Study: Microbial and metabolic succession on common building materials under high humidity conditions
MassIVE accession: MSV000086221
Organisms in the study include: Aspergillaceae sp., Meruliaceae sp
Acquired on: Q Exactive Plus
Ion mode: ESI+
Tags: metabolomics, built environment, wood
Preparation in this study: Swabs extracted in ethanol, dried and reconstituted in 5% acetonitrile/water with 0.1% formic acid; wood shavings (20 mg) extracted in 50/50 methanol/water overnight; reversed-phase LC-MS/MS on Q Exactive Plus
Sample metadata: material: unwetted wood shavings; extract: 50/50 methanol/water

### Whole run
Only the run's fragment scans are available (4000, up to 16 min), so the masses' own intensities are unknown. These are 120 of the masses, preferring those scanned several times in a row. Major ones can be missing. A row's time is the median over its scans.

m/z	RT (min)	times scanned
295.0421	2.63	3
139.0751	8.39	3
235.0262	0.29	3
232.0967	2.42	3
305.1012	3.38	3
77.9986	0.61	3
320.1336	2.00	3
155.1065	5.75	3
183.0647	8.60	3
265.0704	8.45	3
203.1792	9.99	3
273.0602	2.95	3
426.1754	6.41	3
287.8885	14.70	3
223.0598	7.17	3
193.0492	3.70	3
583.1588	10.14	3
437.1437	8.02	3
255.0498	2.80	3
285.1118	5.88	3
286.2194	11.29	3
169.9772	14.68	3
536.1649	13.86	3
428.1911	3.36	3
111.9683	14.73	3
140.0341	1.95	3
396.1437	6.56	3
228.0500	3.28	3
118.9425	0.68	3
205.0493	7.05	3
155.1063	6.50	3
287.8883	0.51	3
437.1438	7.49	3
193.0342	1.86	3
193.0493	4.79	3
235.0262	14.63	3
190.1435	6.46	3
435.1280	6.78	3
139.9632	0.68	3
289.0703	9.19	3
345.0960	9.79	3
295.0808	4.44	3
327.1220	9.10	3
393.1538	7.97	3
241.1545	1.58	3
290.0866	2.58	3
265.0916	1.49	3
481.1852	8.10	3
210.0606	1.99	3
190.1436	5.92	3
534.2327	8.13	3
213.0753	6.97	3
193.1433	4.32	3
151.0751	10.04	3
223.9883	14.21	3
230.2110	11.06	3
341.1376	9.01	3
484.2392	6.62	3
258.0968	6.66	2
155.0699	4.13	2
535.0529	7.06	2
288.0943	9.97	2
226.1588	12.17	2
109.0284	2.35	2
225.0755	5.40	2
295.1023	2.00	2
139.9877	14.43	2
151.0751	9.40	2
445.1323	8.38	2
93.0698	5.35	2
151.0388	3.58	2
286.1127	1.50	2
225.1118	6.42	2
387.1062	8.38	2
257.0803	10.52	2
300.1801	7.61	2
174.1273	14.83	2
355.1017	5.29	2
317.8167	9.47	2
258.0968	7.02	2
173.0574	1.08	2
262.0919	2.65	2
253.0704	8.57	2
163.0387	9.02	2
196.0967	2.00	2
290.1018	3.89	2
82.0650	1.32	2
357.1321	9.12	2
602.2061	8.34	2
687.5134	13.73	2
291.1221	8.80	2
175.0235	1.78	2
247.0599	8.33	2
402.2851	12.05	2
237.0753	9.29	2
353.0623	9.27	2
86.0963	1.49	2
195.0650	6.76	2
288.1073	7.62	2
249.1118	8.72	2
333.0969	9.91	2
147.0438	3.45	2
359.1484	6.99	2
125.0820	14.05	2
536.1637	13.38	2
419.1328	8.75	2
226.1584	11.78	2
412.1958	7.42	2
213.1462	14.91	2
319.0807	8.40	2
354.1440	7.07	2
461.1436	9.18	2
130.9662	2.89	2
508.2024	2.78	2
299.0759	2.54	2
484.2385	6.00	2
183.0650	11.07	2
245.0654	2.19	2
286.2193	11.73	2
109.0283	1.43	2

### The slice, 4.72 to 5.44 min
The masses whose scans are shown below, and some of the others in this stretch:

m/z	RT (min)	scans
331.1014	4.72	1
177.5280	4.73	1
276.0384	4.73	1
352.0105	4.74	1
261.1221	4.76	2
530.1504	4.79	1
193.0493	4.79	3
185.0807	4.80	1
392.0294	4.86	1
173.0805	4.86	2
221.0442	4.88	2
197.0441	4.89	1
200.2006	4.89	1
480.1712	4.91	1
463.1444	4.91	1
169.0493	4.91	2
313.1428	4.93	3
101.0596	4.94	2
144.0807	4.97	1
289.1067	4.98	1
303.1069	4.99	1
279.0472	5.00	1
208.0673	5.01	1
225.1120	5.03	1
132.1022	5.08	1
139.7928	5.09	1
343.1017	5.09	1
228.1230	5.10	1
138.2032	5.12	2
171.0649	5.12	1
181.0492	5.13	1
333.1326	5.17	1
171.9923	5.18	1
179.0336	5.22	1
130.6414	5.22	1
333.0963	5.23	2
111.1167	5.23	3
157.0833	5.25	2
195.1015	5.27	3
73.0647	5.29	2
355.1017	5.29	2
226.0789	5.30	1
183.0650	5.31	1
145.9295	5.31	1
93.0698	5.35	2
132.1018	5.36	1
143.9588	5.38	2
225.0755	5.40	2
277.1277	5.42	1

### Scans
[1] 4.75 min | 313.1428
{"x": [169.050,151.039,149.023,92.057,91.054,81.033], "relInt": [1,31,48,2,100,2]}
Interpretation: [M+H]+ of C19H20O4: Benzyl butyl phthalate, CCCCOC(=O)c1ccccc1C(=O)OCc1ccccc1, or an isomer much like it. (p = 0.96).
Structure candidates for C19H20O4 [M+H]+, most likely first: Benzyl butyl phthalate, CCCCOC(=O)c1ccccc1C(=O)OCc1ccccc1: 0.47; not listed: 0.53
Peak formulas, by exact mass: 151.039 C8H7O3+; 149.023 C8H5O3+; 91.054 C7H7+

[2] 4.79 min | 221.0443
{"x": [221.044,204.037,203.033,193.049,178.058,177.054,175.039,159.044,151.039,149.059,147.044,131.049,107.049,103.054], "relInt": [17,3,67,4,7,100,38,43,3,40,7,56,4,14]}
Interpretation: The ion is C11H9O5+. (p = 1.00).
Peak formulas, by exact mass: 221.044 C11H9O5+ precursor; 203.033 C11H7O4+ (loss of H2O); 193.049 C10H9O4+ (loss of CO); 177.054 C10H9O3+ (loss of CO2); 175.039 C10H7O3+ (loss of CH2O2); 159.044 C10H7O2+ (loss of CH2O3); 149.059 C9H9O2+ (loss of C2O3); 147.044 C9H7O2+ (loss of C2H2O3); 131.049 C9H7O+ (loss of C2H2O4); 107.049 C7H7O+; 103.054 C8H7+

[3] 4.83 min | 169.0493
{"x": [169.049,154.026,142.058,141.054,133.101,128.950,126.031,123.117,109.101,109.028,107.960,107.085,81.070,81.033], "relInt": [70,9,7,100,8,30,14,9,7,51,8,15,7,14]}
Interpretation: Ion C8H9O4+, likely [M+H]+ of C8H8O4; structure open. (p = 0.99).
Structure candidates for C8H8O4 [M+H]+, most likely first: 2,6-Dimethoxyquinone, COC1=CC(=O)C=C(OC)C1=O: 0.16; 2,5-Dimethoxy-1,4-benzoquinone, COC1=CC(=O)C(OC)=CC1=O: 0.10; 4,5-dimethoxycyclohexa-3,5-diene-1,2-dione, COC1=CC(=O)C(=O)C=C1OC: 0.04; 3,5-dimethoxycyclohexa-3,5-diene-1,2-dione, COC1=CC(=O)C(=O)C(OC)=C1: 0.04; not listed: 0.66
Peak formulas, by exact mass: 169.049 C8H9O4+ precursor; 141.054 C7H9O3+ (loss of CO); 126.031 C6H6O3+•; 109.028 C6H5O2+ (loss of C2H4O2); 81.070 C6H9+ (loss of C2O4); 81.033 C5H5O+ (loss of C3H4O3)

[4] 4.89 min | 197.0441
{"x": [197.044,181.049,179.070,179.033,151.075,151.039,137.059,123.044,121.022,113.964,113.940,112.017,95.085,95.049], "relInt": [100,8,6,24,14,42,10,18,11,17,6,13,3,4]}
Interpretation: The ion is C9H9O5+. (p = 0.98).
Peak formulas, by exact mass: 197.044 C9H9O5+ precursor; 179.033 C9H7O4+ (loss of H2O); 151.039 C8H7O3+ (loss of CH2O2); 123.044 C7H7O2+ (loss of C2H2O3); 95.049 C6H7O+

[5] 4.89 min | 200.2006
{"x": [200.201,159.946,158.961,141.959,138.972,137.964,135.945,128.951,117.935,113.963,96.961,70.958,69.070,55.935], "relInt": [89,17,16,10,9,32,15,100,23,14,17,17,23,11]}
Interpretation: Ion formula probably C12H26NO+. This spectrum alone may not be enough to confirm it. Much of the strong signal is not assigned to this ion.

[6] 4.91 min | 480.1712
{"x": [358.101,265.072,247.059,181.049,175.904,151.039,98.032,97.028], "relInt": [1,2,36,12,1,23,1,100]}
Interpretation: Ion C19H30NO13+, likely [M+NH4]+ of C19H26O13; structure open. (p = 0.98). Likely class: Tannins.
Structure candidates for C19H26O13 [M+NH4]+, most likely first: COc1cc(C(=O)OCC2(O)COC(OCC3OC(O)C(O)C(O)C3O)C2O)ccc1O: 0.23; not listed: 0.77
Peak formulas, by exact mass: 247.059 C13H11O5+; 181.049 C9H9O4+; 151.039 C8H7O3+; 97.028 C5H5O2+

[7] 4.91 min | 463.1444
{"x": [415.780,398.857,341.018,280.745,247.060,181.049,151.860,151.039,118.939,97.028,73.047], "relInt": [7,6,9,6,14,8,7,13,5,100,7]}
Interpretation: Elutes with scan 6, and together they fit one molecule, C19H26O13, as [M+NH4]+ there and [M+H]+ here. That would make the ion C19H27O13+.
Structure candidates for C19H26O13 [M+H]+, most likely first: COc1cc(C(=O)OC2OC(CO)C(O)C(O)C2OC2OCC(O)(CO)C2O)ccc1O: 0.20; COc1cc(C(=O)OCC2(O)COC(OCC3OC(O)C(O)C(O)C3O)C2O)ccc1O: 0.05; not listed: 0.75
Peak formulas, by exact mass: 247.060 C13H11O5+; 181.049 C9H9O4+; 151.039 C8H7O3+; 97.028 C5H5O2+

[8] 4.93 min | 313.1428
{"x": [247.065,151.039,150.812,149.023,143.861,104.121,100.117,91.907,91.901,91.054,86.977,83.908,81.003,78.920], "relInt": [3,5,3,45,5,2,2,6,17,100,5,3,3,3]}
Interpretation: [M+H]+ of C19H20O4; probably Benzyl butyl phthalate, CCCCOC(=O)c1ccccc1C(=O)OCc1ccccc1 or a near isomer. (p = 0.86). Likely class: Benzene and substituted derivatives.
Structure candidates for C19H20O4 [M+H]+, most likely first: Benzyl butyl phthalate, CCCCOC(=O)c1ccccc1C(=O)OCc1ccccc1: 0.28; 1-O-benzyl 2-O-(2-methylpropyl) benzene-1,2-dicarboxylate, CC(C)COC(=O)c1ccccc1C(=O)OCc1ccccc1: 0.03; not listed: 0.69
Peak formulas, by exact mass: 151.039 C8H7O3+; 149.023 C8H5O3+; 91.054 C7H7+

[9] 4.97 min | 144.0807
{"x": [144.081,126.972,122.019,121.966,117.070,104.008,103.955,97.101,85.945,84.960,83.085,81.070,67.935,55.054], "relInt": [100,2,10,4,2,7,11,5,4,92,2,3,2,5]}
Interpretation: Ion formula probably C10H10N+. This spectrum alone may not be enough to confirm it.

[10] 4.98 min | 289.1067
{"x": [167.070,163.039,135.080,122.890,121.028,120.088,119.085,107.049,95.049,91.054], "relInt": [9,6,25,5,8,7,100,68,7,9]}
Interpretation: Ion formula probably C16H17O5+. (p = 0.89).
Peak formulas, by exact mass: 167.070 C9H11O3+; 163.039 C9H7O3+; 135.080 C9H11O+; 121.028 C7H5O2+; 119.085 C9H11+; 107.049 C7H7O+; 95.049 C6H7O+; 91.054 C7H7+

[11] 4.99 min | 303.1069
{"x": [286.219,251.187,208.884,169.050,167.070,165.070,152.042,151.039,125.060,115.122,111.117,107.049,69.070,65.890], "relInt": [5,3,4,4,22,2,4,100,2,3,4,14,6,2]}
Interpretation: Ion formula probably C13H19O8+. (p = 0.81).
Peak formulas, by exact mass: 167.070 C9H11O3+; 151.039 C8H7O3+; 111.117 C8H15+; 107.049 C7H7O+; 69.070 C5H9+

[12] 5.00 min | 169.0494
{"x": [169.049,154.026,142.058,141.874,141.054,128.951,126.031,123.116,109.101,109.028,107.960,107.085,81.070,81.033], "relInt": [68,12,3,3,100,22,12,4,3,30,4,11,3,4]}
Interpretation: Ion C8H9O4+, likely [M+H]+ of C8H8O4; structure open. (p = 0.96).
Structure candidates for C8H8O4 [M+H]+, most likely first: 2,6-Dimethoxyquinone, COC1=CC(=O)C=C(OC)C1=O: 0.16; 2,5-Dimethoxy-1,4-benzoquinone, COC1=CC(=O)C(OC)=CC1=O: 0.10; 4,5-dimethoxycyclohexa-3,5-diene-1,2-dione, COC1=CC(=O)C(=O)C=C1OC: 0.04; 3,5-dimethoxycyclohexa-3,5-diene-1,2-dione, COC1=CC(=O)C(=O)C(OC)=C1: 0.04; not listed: 0.66
Peak formulas, by exact mass: 169.049 C8H9O4+ precursor; 154.026 C7H6O4+•; 141.054 C7H9O3+ (loss of CO); 126.031 C6H6O3+•; 109.028 C6H5O2+ (loss of C2H4O2); 81.033 C5H5O+ (loss of C3H4O3)

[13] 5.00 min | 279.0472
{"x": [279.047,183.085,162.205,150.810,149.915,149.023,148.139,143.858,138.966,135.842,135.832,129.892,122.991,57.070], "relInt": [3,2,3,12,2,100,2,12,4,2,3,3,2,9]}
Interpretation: Ion formula probably C11H12NaO7+. Another ion of the same compound would help confirm this. (p = 0.89).
Peak formulas, by exact mass: 279.047 C11H12NaO7+ precursor; 149.023 C8H5O3+; 57.070 C4H9+

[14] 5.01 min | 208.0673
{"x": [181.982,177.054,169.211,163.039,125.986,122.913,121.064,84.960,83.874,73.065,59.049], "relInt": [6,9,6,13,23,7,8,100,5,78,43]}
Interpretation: Small ions: 73.065 C4H9O+. No confident formula. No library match.

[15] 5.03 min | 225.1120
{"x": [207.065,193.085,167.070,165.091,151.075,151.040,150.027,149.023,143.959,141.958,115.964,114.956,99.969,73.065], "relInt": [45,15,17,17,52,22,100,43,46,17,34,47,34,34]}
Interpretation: Ion formula probably C12H17O4+. This spectrum alone may not be enough to confirm it. Much of the strong signal is not assigned to this ion.

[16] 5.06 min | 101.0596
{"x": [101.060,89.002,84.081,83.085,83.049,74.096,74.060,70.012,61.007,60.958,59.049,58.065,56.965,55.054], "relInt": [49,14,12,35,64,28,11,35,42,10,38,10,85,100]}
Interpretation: Losses from the precursor: H2O to 83.049, C2H2O to 59.049, CH2O2 to 55.054. Small ions: 83.049 C5H7O+, 59.049 C3H7O+, 55.054 C4H7+. No confident formula. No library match.

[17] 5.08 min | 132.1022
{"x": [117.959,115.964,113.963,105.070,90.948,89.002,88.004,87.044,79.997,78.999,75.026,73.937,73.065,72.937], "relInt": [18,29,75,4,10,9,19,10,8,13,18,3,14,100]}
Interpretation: Ion formula probably C6H14NO2+. Another ion of the same compound would help confirm this. Much of the strong signal is not assigned to this ion.

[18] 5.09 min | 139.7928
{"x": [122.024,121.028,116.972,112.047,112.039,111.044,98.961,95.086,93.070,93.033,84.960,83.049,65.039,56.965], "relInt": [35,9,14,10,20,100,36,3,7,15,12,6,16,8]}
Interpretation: No confident formula. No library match.

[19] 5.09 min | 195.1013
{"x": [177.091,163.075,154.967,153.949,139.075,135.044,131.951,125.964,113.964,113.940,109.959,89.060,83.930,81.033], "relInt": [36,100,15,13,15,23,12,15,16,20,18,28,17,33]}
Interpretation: Ion C11H15O3+, likely [M+H]+ of C11H14O3; structure open. (p = 0.90).
Peak formulas, by exact mass: 177.091 C11H13O2+ (loss of H2O); 163.075 C10H11O2+ (loss of CH4O); 139.075 C8H11O2+ (loss of C3H4O); 135.044 C8H7O2+ (loss of C3H8O); 81.033 C5H5O+

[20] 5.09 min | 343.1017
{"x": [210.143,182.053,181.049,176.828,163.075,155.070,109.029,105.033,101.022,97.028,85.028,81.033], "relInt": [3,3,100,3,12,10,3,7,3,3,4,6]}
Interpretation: Tentatively COc1cc(C(=O)OCC2OC(O)C(O)C(O)C2O)cc(OC)c1O or a related isomer (C15H20O10, [M+H-H2O]+). (p = 0.51). Likely class: Tannins.
Structure candidates, most likely first: COc1cc(C(=O)OCC2OC(O)C(O)C(O)C2O)cc(OC)c1O as [M+H-H2O]+: 0.33; Benzoic acid + 1O, 2MeO, O-Hex, COc1cc(C(=O)OC2OC(CO)C(O)C(O)C2O)cc(OC)c1O as [M+H-H2O]+: 0.09; COc1cc2cc(OC)c1OC1OC(COC2=O)C(O)C(O)C1O as [M+H]+: 0.03; not listed: 0.55
Peak formulas, by exact mass: 181.049 C9H9O4+; 163.075 C10H11O2+; 155.070 C8H11O3+; 105.033 C7H5O+; 81.033 C5H5O+

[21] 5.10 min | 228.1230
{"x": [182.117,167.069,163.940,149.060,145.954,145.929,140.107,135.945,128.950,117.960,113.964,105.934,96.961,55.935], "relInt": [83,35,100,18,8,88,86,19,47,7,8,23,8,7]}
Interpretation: Ion C11H18NO4+, likely [M+H]+ of C11H17NO4; structure open. Much of the strong signal is not assigned to this ion.

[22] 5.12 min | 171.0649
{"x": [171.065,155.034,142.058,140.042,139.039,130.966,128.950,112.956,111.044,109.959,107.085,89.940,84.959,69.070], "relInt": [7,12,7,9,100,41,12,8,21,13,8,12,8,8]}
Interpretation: Ion C8H11O4+, likely [M+H]+ of C8H10O4; structure open. (p = 0.95).
Peak formulas, by exact mass: 171.065 C8H11O4+ precursor; 155.034 C7H7O4+ (loss of CH4); 139.039 C7H7O3+ (loss of CH4O); 111.044 C6H7O2+ (loss of C2H4O2); 69.070 C5H9+

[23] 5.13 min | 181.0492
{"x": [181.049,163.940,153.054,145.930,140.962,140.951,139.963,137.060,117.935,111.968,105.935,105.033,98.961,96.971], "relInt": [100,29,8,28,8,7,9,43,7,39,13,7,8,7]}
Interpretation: Ion formula probably C9H9O4+. Possibly formed in the source.

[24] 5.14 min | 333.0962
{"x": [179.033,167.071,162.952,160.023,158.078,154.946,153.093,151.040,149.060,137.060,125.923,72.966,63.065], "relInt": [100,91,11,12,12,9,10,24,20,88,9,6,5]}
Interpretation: Ion C17H17O7+, likely [M+H]+ of C17H16O7; structure open. (p = 0.96).
Peak formulas, by exact mass: 179.033 C9H7O4+; 167.071 C9H11O3+; 151.040 C8H7O3+; 149.060 C9H9O2+; 137.060 C8H9O2+

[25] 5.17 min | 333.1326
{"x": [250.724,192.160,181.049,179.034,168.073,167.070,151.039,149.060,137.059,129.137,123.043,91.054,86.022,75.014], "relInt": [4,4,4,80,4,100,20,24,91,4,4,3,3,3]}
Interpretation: The ion is C18H21O6+. (p = 1.00).
Peak formulas, by exact mass: 179.034 C9H7O4+; 167.070 C9H11O3+; 151.039 C8H7O3+; 149.060 C9H9O2+; 137.059 C8H9O2+

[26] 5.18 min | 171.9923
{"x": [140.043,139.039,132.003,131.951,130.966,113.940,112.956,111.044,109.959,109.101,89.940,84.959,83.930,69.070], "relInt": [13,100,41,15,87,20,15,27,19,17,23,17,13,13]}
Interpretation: No confident formula. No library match.

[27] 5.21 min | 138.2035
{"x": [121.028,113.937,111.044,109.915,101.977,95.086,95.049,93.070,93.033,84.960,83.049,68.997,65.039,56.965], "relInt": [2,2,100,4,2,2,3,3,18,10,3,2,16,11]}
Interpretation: No confident formula. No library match.

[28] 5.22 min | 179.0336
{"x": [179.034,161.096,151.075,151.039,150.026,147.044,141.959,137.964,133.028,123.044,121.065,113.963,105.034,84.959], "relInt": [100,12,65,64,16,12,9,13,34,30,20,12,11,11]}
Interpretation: The ion is C9H7O4+.

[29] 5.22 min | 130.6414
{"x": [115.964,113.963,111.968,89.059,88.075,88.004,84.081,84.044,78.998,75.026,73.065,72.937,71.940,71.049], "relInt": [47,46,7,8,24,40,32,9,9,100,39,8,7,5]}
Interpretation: No confident formula. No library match.

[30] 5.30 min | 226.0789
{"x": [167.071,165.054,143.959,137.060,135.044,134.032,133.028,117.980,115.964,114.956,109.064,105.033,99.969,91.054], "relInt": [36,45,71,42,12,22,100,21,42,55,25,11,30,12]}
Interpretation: Ion C11H13O5+, likely [M+H]+ of C11H12O5; structure open. The selected precursor is its M+1 isotope peak. (p = 0.87)

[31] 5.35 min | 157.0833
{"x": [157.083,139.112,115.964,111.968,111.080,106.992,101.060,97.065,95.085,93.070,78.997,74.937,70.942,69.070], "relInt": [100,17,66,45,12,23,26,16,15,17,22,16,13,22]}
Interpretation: Ion formula probably C6H14NaO3+. Another ion of the same compound would help confirm this. Much of the strong signal is not assigned to this ion.

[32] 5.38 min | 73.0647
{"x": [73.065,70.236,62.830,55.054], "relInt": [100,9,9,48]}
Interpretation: The ion is C4H9O+. A better scan would help confirm this. (p = 0.98).
Structure candidates for C4H8O [M+H]+, most likely first: 2-methylpropanal, CC(C)C=O: 0.13; Butanone, CCC(C)=O: 0.05; Butanal, CCCC=O: 0.03; not listed: 0.79
Peak formulas, by exact mass: 73.065 C4H9O+ precursor; 55.054 C4H7+ (loss of H2O)

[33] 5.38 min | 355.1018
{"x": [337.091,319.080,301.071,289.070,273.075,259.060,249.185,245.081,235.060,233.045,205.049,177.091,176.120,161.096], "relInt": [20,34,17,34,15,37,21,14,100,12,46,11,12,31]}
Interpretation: Ion C16H19O9+, likely [M+H]+ of C16H18O9; structure open. (p = 1.00).
Structure candidates for C16H18O9 [M+H]+, most likely first: Biflorin, Cc1cc(=O)c2c(O)c(C3OC(CO)C(O)C(O)C3O)c(O)cc2o1: 0.29; Isobiflorin, Cc1cc(=O)c2c(O)cc(O)c(C3OC(CO)C(O)C(O)C3O)c2o1: 0.08; not listed: 0.63
Peak formulas, by exact mass: 337.091 C16H17O8+ (loss of H2O); 319.080 C16H15O7+ (loss of 2 H2O); 301.071 C16H13O6+ (loss of 3 H2O); 289.070 C15H13O6+; 273.075 C15H13O5+; 259.060 C14H11O5+; 245.081 C14H13O4+; 235.060 C12H11O5+; 233.045 C12H9O5+; 205.049 C11H9O4+; 177.091 C11H13O2+; 176.120 C12H16O+•; 161.096 C11H13O+

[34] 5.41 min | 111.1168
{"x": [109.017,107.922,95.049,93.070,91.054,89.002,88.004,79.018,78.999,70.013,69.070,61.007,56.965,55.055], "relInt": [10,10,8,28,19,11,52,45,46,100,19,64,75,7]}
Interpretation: Ion formula probably C8H15+. Possibly formed in the source. Much of the strong signal is not assigned to this ion.

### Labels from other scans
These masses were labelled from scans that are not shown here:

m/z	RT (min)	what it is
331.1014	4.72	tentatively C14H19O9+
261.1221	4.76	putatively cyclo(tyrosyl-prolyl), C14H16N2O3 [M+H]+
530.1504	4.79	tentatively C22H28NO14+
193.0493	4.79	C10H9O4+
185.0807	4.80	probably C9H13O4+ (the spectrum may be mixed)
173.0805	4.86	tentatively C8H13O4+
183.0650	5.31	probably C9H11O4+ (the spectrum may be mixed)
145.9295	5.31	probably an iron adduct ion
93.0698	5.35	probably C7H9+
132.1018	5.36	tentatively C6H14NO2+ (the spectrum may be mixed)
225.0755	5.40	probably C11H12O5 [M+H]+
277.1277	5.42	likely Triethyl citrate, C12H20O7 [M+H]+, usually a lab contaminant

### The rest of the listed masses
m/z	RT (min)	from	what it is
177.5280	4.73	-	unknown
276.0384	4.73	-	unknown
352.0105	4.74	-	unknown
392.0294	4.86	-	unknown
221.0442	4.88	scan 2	C11H9O5+
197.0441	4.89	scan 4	C9H9O5+
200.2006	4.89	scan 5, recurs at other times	tentatively C12H26NO+ (the spectrum may be mixed) (perhaps background, or a peak's tail)
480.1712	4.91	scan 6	probably C19H26O13 [M+NH4]+
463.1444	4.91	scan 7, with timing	probably [M+H]+ of the molecule that gives 480.1712 (C19H26O13)
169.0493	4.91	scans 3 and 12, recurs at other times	probably C8H8O4 [M+H]+ (perhaps background, or a peak's tail)
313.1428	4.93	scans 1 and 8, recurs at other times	Benzyl butyl phthalate or an isomer, C19H20O4 [M+H]+, usually a lab contaminant (perhaps background, or a peak's tail)
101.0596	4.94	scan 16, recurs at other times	unknown (perhaps background, or a peak's tail)
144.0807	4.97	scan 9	tentatively C10H10N+
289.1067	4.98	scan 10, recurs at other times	tentatively C16H17O5+ (perhaps background, or a peak's tail)
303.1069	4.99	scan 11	tentatively C13H19O8+
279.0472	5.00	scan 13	tentatively C11H12NaO7+
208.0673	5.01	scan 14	unknown
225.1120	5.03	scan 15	tentatively C12H17O4+ (the spectrum may be mixed)
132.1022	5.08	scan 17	tentatively C6H14NO2+ (the spectrum may be mixed)
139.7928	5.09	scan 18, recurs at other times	unknown (perhaps background, or a peak's tail)
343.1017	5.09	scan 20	tentatively COc1cc(C(=O)OCC2OC(O)C(O)C(O)C2O)cc(OC)c1O or an isomer, C15H20O10 [M+H-H2O]+
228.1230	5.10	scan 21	probably C11H17NO4 [M+H]+ (the spectrum may be mixed)
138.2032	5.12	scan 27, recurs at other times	unknown (perhaps background, or a peak's tail)
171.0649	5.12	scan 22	probably C8H10O4 [M+H]+
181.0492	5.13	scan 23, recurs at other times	tentatively C9H9O4+ (perhaps background, or a peak's tail)
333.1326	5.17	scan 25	C18H21O6+
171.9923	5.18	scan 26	unknown
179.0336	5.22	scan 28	probably C9H7O4+
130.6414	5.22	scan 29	unknown
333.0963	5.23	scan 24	probably C17H16O7 [M+H]+
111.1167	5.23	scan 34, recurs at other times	tentatively C8H15+ (the spectrum may be mixed) (perhaps background, or a peak's tail)
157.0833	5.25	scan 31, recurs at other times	tentatively C6H14NaO3+ (the spectrum may be mixed) (perhaps background, or a peak's tail)
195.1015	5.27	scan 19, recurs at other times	probably C11H14O3 [M+H]+ (perhaps background, or a peak's tail)
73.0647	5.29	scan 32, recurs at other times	probably C4H9O+ (perhaps background, or a peak's tail)
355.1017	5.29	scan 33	probably C16H18O9 [M+H]+
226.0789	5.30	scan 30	perhaps an isotope peak of C11H13O5+
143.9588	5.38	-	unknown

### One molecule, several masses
- At 4.91 min, 2 masses probably come from one molecule, C19H26O13: 480.1712 [M+NH4]+ and 463.1444 [M+H]+.